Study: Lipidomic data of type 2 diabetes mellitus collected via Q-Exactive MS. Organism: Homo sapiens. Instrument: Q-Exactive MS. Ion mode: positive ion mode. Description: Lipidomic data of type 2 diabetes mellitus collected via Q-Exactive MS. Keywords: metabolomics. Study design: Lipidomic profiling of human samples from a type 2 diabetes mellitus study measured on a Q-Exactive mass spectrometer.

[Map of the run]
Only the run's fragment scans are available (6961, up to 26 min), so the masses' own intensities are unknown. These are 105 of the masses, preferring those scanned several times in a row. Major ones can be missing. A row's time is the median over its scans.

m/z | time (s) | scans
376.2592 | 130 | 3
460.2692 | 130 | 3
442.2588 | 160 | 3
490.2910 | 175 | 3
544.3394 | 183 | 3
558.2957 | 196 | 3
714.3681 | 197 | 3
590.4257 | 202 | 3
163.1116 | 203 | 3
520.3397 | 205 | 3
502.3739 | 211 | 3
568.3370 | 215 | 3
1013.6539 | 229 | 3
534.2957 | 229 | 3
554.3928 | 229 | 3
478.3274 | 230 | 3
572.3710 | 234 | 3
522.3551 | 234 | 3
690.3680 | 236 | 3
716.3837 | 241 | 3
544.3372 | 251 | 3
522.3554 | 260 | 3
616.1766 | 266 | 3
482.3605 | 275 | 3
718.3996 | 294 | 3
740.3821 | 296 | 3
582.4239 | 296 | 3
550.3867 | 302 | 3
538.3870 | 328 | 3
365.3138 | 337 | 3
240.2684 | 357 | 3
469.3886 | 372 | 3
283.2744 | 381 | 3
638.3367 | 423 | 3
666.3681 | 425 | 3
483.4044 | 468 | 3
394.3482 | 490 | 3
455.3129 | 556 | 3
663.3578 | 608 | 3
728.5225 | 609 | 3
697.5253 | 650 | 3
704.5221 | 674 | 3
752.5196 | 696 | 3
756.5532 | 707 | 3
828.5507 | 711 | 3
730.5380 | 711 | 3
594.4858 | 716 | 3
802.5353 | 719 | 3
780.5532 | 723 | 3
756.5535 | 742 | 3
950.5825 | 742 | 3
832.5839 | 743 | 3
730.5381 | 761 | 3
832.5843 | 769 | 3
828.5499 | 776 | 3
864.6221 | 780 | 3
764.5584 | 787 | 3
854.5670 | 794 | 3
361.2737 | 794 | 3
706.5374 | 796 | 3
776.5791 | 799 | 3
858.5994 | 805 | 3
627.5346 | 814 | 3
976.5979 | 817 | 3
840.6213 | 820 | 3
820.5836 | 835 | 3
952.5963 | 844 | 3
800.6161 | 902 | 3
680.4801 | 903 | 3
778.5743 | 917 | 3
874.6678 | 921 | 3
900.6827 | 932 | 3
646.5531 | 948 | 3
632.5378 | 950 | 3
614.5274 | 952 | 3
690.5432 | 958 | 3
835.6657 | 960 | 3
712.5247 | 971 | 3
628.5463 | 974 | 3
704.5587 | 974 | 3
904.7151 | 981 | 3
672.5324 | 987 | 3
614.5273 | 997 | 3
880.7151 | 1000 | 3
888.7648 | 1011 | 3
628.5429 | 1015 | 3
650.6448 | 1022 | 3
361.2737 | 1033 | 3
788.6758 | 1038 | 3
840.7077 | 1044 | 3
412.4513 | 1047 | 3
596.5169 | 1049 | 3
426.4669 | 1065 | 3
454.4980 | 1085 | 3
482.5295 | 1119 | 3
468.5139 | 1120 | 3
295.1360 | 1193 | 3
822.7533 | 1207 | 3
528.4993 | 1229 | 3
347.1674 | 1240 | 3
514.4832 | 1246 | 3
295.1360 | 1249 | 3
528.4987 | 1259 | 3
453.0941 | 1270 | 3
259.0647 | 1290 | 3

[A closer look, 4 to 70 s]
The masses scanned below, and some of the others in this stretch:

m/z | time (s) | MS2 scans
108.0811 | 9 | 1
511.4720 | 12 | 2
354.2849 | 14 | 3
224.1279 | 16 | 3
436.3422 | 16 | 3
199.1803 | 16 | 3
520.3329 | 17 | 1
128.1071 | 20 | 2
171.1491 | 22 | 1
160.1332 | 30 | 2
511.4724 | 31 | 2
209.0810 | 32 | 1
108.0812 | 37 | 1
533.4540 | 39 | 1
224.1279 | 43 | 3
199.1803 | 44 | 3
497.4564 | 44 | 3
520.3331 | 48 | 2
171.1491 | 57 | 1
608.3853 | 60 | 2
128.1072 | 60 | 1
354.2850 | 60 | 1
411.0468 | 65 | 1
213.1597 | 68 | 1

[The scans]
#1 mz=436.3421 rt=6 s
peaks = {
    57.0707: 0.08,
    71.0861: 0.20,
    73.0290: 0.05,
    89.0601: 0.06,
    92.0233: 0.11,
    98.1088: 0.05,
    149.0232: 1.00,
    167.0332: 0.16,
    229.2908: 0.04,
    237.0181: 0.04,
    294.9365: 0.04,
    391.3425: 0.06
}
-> Likely formula C26H42O4 ([M+NH4]+, ion C26H46NO4+). Likely class: Benzene and substituted derivatives.
Structure candidates for C26H42O4 [M+NH4]+, most likely first: Dinonyl phthalate, CCCCCCCCCOC(=O)c1ccccc1C(=O)OCCCCCCCCC, p=0.11; Octyl decyl phthalate, CCCCCCCCCCOC(=O)c1ccccc1C(=O)OCCCCCCCC, p=0.05; 1-O-heptyl 2-O-undecyl benzene-1,2-dicarboxylate, CCCCCCCCCCCOC(=O)c1ccccc1C(=O)OCCCCCCC, p=0.04; bis(2-ethylheptyl) benzene-1,2-dicarboxylate, CCCCCC(CC)COC(=O)c1ccccc1C(=O)OCC(CC)CCCCC, p=0.03; not listed, p=0.77
Peaks: 149.0232 C8H5O3+; 73.0290 C3H5O2+; 71.0861 C5H11+; 57.0707 C4H9+

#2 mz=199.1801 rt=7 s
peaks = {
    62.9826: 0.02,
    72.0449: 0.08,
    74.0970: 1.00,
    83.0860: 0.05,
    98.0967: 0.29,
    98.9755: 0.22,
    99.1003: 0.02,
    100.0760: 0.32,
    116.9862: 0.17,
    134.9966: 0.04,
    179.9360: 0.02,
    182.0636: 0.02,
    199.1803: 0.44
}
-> Likely formula C11H22N2O ([M+H]+, ion C11H23N2O+).
Structure candidates for C11H22N2O [M+H]+, most likely first: 3-cyclohexyl-1,1-diethylurea, CCN(CC)C(=O)NC1CCCCC1, p=0.14; not listed, p=0.86
Peaks: 199.1803 precursor; 100.0760 C5H10NO+ loss of C6H13N; 98.0967 C6H12N+; 83.0860 C6H11+; 74.0970 C4H12N+; 72.0449 C3H6NO+

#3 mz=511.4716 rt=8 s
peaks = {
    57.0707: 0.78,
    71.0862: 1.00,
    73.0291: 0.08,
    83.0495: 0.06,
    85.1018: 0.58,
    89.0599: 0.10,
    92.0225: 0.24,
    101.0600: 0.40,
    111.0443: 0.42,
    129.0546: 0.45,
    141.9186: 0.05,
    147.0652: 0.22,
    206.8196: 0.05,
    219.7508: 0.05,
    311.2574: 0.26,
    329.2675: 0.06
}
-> Ion formula C32H63O4+; adduct and structure open.
Peaks: 147.0652 C6H11O4+; 129.0546 C6H9O3+; 111.0443 C6H7O2+; 101.0600 C5H9O2+; 85.1018 C6H13+; 83.0495 C5H7O+; 73.0291 C3H5O2+; 71.0862 C5H11+; 57.0707 C4H9+

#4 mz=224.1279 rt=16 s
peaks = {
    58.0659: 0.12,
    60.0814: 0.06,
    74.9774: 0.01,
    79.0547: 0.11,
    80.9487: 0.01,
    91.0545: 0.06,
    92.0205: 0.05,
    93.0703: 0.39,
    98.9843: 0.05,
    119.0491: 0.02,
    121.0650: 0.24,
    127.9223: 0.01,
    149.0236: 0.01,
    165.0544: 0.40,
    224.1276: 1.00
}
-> Ion formula C12H18NO3+; adduct and structure open.
Structure candidates for C12H18NO3 [M]+, most likely first: tyrosine betaine, C[N+](C)(C)C(Cc1ccc(O)cc1)C(=O)O, p=0.10; C[N+](C)(C)CC(OC(=O)O)c1ccccc1 (in silico), p=0.05; not listed, p=0.85
Peaks: 224.1276 precursor; 165.0544 C9H9O3+ loss of C3H9N; 121.0650 C8H9O+; 119.0491 C8H7O+; 93.0703 C7H9+; 91.0545 C7H7+; 79.0547 C6H7+; 60.0814 C3H10N+; 58.0659 C3H8N+

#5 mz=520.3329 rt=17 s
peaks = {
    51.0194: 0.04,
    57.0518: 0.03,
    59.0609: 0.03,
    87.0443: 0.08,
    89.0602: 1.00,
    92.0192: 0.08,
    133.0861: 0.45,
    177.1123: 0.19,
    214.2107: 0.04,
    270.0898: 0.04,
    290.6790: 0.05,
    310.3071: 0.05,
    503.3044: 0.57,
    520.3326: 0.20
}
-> [M+NH4]+ of C22H46O12: undecaethylene glycol, OCCOCCOCCOCCOCCOCCOCCOCCOCCOCCOCCO, or an isomer much like it.
Structure candidates for C22H46O12 [M+NH4]+, most likely first: undecaethylene glycol, OCCOCCOCCOCCOCCOCCOCCOCCOCCOCCOCCO, p=0.46; not listed, p=0.54
Peaks: 520.3326 precursor; 177.1123 C8H17O4+; 133.0861 C6H13O3+; 89.0602 C4H9O2+; 87.0443 C4H7O2+

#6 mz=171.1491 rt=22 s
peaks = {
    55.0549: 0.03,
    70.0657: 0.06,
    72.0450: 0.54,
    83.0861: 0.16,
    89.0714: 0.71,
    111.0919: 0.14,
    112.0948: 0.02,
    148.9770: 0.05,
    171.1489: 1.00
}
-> Likely formula C9H18N2O ([M+H]+, ion C9H19N2O+).
Structure candidates for C9H18N2O [M+H]+, most likely first: 3-Cyclohexyl-1,1-dimethylurea, CN(C)C(=O)NC1CCCCC1, p=0.28; not listed, p=0.72
Peaks: 171.1489 precursor; 111.0919 C6H11N2+ loss of C3H8O; 89.0714 C3H9N2O+ loss of C6H10; 83.0861 C6H11+ loss of C3H8N2O; 72.0450 C3H6NO+ loss of C6H13N; 70.0657 C4H8N+; 55.0549 C4H7+

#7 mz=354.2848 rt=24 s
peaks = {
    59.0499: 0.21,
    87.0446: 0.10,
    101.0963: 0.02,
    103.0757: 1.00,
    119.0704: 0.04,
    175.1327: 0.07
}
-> Likely formula C17H36O6 ([M+NH4]+, ion C17H40NO6+). Likely class: Organooxygen compounds.
Structure candidates for C17H36O6 [M+NH4]+, most likely first: CCCCOCCOCCOCOCCOCCOCCCC, p=0.42; not listed, p=0.58
Peaks: 175.1327 C9H19O3+; 119.0704 C5H11O3+; 103.0757 C5H11O2+; 87.0446 C4H7O2+; 59.0499 C3H7O+

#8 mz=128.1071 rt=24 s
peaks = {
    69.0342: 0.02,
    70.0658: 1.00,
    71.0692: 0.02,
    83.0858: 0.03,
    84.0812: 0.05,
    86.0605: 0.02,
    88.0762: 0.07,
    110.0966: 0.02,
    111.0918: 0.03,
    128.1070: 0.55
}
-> Ion formula C7H14NO+; adduct and structure open.
Peaks: 128.1070 precursor; 88.0762 C4H10NO+ loss of C3H4; 84.0812 C5H10N+ loss of C2H4O; 70.0658 C4H8N+ loss of C3H6O

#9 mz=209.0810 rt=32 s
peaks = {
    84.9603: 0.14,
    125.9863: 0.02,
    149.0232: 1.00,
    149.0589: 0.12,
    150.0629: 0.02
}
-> Likely formula C11H12O4 ([M+H]+, ion C11H13O4+).
Structure candidates for C11H12O4 [M+H]+, most likely first: 2-propoxycarbonylbenzoic acid, CCCOC(=O)c1ccccc1C(=O)O, p=0.11; not listed, p=0.89
Peaks: 149.0232 C8H5O3+ loss of C3H8O

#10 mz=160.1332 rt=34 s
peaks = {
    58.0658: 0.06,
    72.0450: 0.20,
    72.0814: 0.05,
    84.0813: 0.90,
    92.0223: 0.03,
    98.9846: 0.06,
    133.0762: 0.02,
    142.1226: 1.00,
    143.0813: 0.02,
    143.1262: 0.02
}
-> Ion formula C8H18NO2+; adduct and structure open.
Peaks: 142.1226 C8H16NO+ loss of H2O; 84.0813 C5H10N+ loss of C3H8O2; 72.0814 C4H10N+ loss of C4H8O2; 72.0450 C3H6NO+ loss of C5H12O; 58.0658 C3H8N+

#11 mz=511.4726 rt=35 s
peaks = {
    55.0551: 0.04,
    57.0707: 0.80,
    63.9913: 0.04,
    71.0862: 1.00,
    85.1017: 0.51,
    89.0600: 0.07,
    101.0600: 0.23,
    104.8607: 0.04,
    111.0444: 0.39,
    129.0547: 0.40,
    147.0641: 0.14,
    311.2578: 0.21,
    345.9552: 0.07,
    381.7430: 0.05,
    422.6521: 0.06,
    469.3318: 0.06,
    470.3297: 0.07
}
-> Ion formula C32H63O4+; adduct and structure open.
Peaks: 129.0547 C6H9O3+; 111.0444 C6H7O2+; 101.0600 C5H9O2+; 85.1017 C6H13+; 71.0862 C5H11+; 57.0707 C4H9+

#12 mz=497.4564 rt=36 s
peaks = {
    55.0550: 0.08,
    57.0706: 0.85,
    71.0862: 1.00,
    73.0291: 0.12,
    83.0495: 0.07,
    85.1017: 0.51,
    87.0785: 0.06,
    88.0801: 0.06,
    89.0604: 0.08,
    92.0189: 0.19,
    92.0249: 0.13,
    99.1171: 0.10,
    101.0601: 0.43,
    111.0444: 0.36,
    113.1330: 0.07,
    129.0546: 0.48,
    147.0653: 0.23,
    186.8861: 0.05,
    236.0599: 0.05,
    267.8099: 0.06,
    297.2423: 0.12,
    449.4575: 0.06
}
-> Ion formula C31H61O4+; adduct and structure open.
Peaks: 147.0653 C6H11O4+; 129.0546 C6H9O3+; 113.1330 C8H17+; 111.0444 C6H7O2+; 101.0601 C5H9O2+; 99.1171 C7H15+; 85.1017 C6H13+; 83.0495 C5H7O+; 73.0291 C3H5O2+; 71.0862 C5H11+; 57.0706 C4H9+; 55.0550 C4H7+

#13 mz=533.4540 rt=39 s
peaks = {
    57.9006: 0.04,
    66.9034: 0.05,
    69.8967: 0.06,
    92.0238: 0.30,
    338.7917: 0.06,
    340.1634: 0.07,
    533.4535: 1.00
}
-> Likely formula C32H62O4 ([M+Na]+, ion C32H62NaO4+). This ion alone may not settle the call.

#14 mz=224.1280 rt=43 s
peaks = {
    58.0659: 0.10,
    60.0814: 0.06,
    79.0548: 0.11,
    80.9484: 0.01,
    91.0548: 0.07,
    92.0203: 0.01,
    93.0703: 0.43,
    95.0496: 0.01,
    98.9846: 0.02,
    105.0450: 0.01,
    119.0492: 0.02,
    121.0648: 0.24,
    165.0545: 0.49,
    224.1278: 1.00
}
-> Ion formula C12H18NO3+; adduct and structure open.
Structure candidates for C12H18NO3 [M]+, most likely first: tyrosine betaine, C[N+](C)(C)C(Cc1ccc(O)cc1)C(=O)O, p=0.10; C[N+](C)(C)CC(OC(=O)O)c1ccccc1 (in silico), p=0.05; not listed, p=0.85
Peaks: 224.1278 precursor; 165.0545 C9H9O3+ loss of C3H9N; 121.0648 C8H9O+; 93.0703 C7H9+; 91.0548 C7H7+; 79.0548 C6H7+; 60.0814 C3H10N+; 58.0659 C3H8N+

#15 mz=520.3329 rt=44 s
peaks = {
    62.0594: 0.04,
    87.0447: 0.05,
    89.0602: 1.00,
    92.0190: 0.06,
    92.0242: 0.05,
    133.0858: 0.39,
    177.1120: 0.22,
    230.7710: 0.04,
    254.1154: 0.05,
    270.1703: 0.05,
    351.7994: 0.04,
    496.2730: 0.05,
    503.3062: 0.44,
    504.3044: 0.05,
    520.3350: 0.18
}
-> [M+NH4]+ of C22H46O12: undecaethylene glycol, OCCOCCOCCOCCOCCOCCOCCOCCOCCOCCOCCO, or an isomer much like it.
Structure candidates for C22H46O12 [M+NH4]+, most likely first: undecaethylene glycol, OCCOCCOCCOCCOCCOCCOCCOCCOCCOCCOCCO, p=0.46; not listed, p=0.54
Peaks: 520.3350 precursor; 504.3044 C21H46NO12+ loss of CH4; 503.3062 C22H47O12+ loss of NH3; 270.1703 C14H24NO4+; 177.1120 C8H17O4+; 133.0858 C6H13O3+; 89.0602 C4H9O2+; 87.0447 C4H7O2+

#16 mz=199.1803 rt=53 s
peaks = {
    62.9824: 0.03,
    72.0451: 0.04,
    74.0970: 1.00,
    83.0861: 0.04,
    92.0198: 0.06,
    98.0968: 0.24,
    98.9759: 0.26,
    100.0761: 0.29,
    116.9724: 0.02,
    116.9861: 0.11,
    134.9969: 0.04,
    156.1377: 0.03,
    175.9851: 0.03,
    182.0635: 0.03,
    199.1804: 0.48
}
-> Likely formula C11H22N2O ([M+H]+, ion C11H23N2O+).
Structure candidates for C11H22N2O [M+H]+, most likely first: 3-cyclohexyl-1,1-diethylurea, CCN(CC)C(=O)NC1CCCCC1, p=0.14; not listed, p=0.86
Peaks: 199.1804 precursor; 100.0761 C5H10NO+ loss of C6H13N; 98.0968 C6H12N+; 74.0970 C4H12N+

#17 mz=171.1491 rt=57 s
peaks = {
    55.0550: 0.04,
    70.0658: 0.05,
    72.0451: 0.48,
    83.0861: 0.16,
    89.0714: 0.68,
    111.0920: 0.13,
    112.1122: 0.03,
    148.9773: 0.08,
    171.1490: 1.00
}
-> Likely formula C9H18N2O ([M+H]+, ion C9H19N2O+).
Structure candidates for C9H18N2O [M+H]+, most likely first: 3-Cyclohexyl-1,1-dimethylurea, CN(C)C(=O)NC1CCCCC1, p=0.28; not listed, p=0.72
Peaks: 171.1490 precursor; 112.1122 C7H14N+ loss of C2H5NO; 111.0920 C6H11N2+ loss of C3H8O; 89.0714 C3H9N2O+ loss of C6H10; 83.0861 C6H11+ loss of C3H8N2O; 72.0451 C3H6NO+ loss of C6H13N; 70.0658 C4H8N+; 55.0550 C4H7+

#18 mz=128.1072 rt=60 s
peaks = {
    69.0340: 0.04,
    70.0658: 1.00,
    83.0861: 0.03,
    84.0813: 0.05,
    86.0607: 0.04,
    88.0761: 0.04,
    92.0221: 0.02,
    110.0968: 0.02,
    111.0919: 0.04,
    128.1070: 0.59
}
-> Ion formula C7H14NO+; adduct and structure open.
Peaks: 128.1070 precursor; 88.0761 C4H10NO+ loss of C3H4; 84.0813 C5H10N+ loss of C2H4O; 70.0658 C4H8N+ loss of C3H6O; 69.0340 C4H5O+ loss of C3H9N

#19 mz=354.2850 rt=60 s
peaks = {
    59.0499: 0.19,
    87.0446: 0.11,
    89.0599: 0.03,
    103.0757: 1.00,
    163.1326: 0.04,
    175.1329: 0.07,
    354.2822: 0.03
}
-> Likely formula C17H36O6 ([M+NH4]+, ion C17H40NO6+).
Structure candidates for C17H36O6 [M+NH4]+, most likely first: CCCCOCCOCCOCOCCOCCOCCCC, p=0.42; not listed, p=0.58
Peaks: 354.2822 precursor; 175.1329 C9H19O3+; 163.1326 C8H19O3+; 103.0757 C5H11O2+; 87.0446 C4H7O2+; 59.0499 C3H7O+

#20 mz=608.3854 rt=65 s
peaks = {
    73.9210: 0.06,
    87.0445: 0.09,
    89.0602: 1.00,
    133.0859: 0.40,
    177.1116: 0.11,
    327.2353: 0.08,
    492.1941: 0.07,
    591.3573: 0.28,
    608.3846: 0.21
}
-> [M+NH4]+ of C26H54O14: HO-PEG13-OH, OCCOCCOCCOCCOCCOCCOCCOCCOCCOCCOCCOCCOCCO, or an isomer much like it. Likely class: Organooxygen compounds.
Structure candidates for C26H54O14 [M+NH4]+, most likely first: HO-PEG13-OH, OCCOCCOCCOCCOCCOCCOCCOCCOCCOCCOCCOCCOCCO, p=0.47; not listed, p=0.53
Peaks: 608.3846 precursor; 133.0859 C6H13O3+; 89.0602 C4H9O2+; 87.0445 C4H7O2+

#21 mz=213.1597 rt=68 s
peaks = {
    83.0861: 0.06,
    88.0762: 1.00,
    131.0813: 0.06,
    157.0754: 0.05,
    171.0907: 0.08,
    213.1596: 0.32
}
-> Likely formula C11H20N2O2 ([M+H]+, ion C11H21N2O2+).
Structure candidates for C11H20N2O2 [M+H]+, most likely first: N-cyclohexylmorpholine-4-carboxamide, O=C(NC1CCCCC1)N1CCOCC1, p=0.17; not listed, p=0.83
Peaks: 213.1596 precursor; 131.0813 C5H11N2O2+ loss of C6H10; 88.0762 C4H10NO+; 83.0861 C6H11+

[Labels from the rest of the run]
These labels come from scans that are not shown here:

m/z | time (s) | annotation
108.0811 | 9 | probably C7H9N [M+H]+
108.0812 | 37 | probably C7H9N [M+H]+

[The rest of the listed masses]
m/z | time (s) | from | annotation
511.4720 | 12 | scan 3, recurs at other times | C32H63O4+ (perhaps background, or a peak's tail)
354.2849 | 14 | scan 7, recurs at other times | probably C17H36O6 [M+NH4]+ (perhaps background, or a peak's tail)
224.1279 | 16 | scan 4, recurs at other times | C12H18NO3+ (perhaps background, or a peak's tail)
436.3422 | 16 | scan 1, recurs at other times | probably C26H42O4 [M+NH4]+ (perhaps background, or a peak's tail)
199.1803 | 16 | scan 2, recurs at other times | probably C11H22N2O [M+H]+ (perhaps background, or a peak's tail)
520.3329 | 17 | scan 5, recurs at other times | undecaethylene glycol or an isomer, C22H46O12 [M+NH4]+, usually a lab contaminant (perhaps background, or a peak's tail)
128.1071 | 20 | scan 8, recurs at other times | C7H14NO+ (perhaps background, or a peak's tail)
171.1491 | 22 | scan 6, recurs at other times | probably C9H18N2O [M+H]+ (perhaps background, or a peak's tail)
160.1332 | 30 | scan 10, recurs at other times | C8H18NO2+ (perhaps background, or a peak's tail)
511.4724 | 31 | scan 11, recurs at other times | C32H63O4+ (perhaps background, or a peak's tail)
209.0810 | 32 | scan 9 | probably C11H12O4 [M+H]+
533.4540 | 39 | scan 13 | probably C32H62O4 [M+Na]+
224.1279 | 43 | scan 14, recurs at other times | C12H18NO3+ (perhaps background, or a peak's tail)
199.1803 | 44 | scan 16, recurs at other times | probably C11H22N2O [M+H]+ (perhaps background, or a peak's tail)
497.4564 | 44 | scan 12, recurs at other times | C31H61O4+ (perhaps background, or a peak's tail)
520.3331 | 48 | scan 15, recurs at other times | undecaethylene glycol or an isomer, C22H46O12 [M+NH4]+, usually a lab contaminant (perhaps background, or a peak's tail)
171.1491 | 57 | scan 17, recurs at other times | probably C9H18N2O [M+H]+ (perhaps background, or a peak's tail)
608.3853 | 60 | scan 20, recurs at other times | HO-PEG13-OH or an isomer, C26H54O14 [M+NH4]+, usually a lab contaminant (perhaps background, or a peak's tail)
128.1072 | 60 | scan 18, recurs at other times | C7H14NO+ (perhaps background, or a peak's tail)
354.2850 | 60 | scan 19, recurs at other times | probably C17H36O6 [M+NH4]+ (perhaps background, or a peak's tail)
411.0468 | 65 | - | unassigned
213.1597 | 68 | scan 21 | probably C11H20N2O2 [M+H]+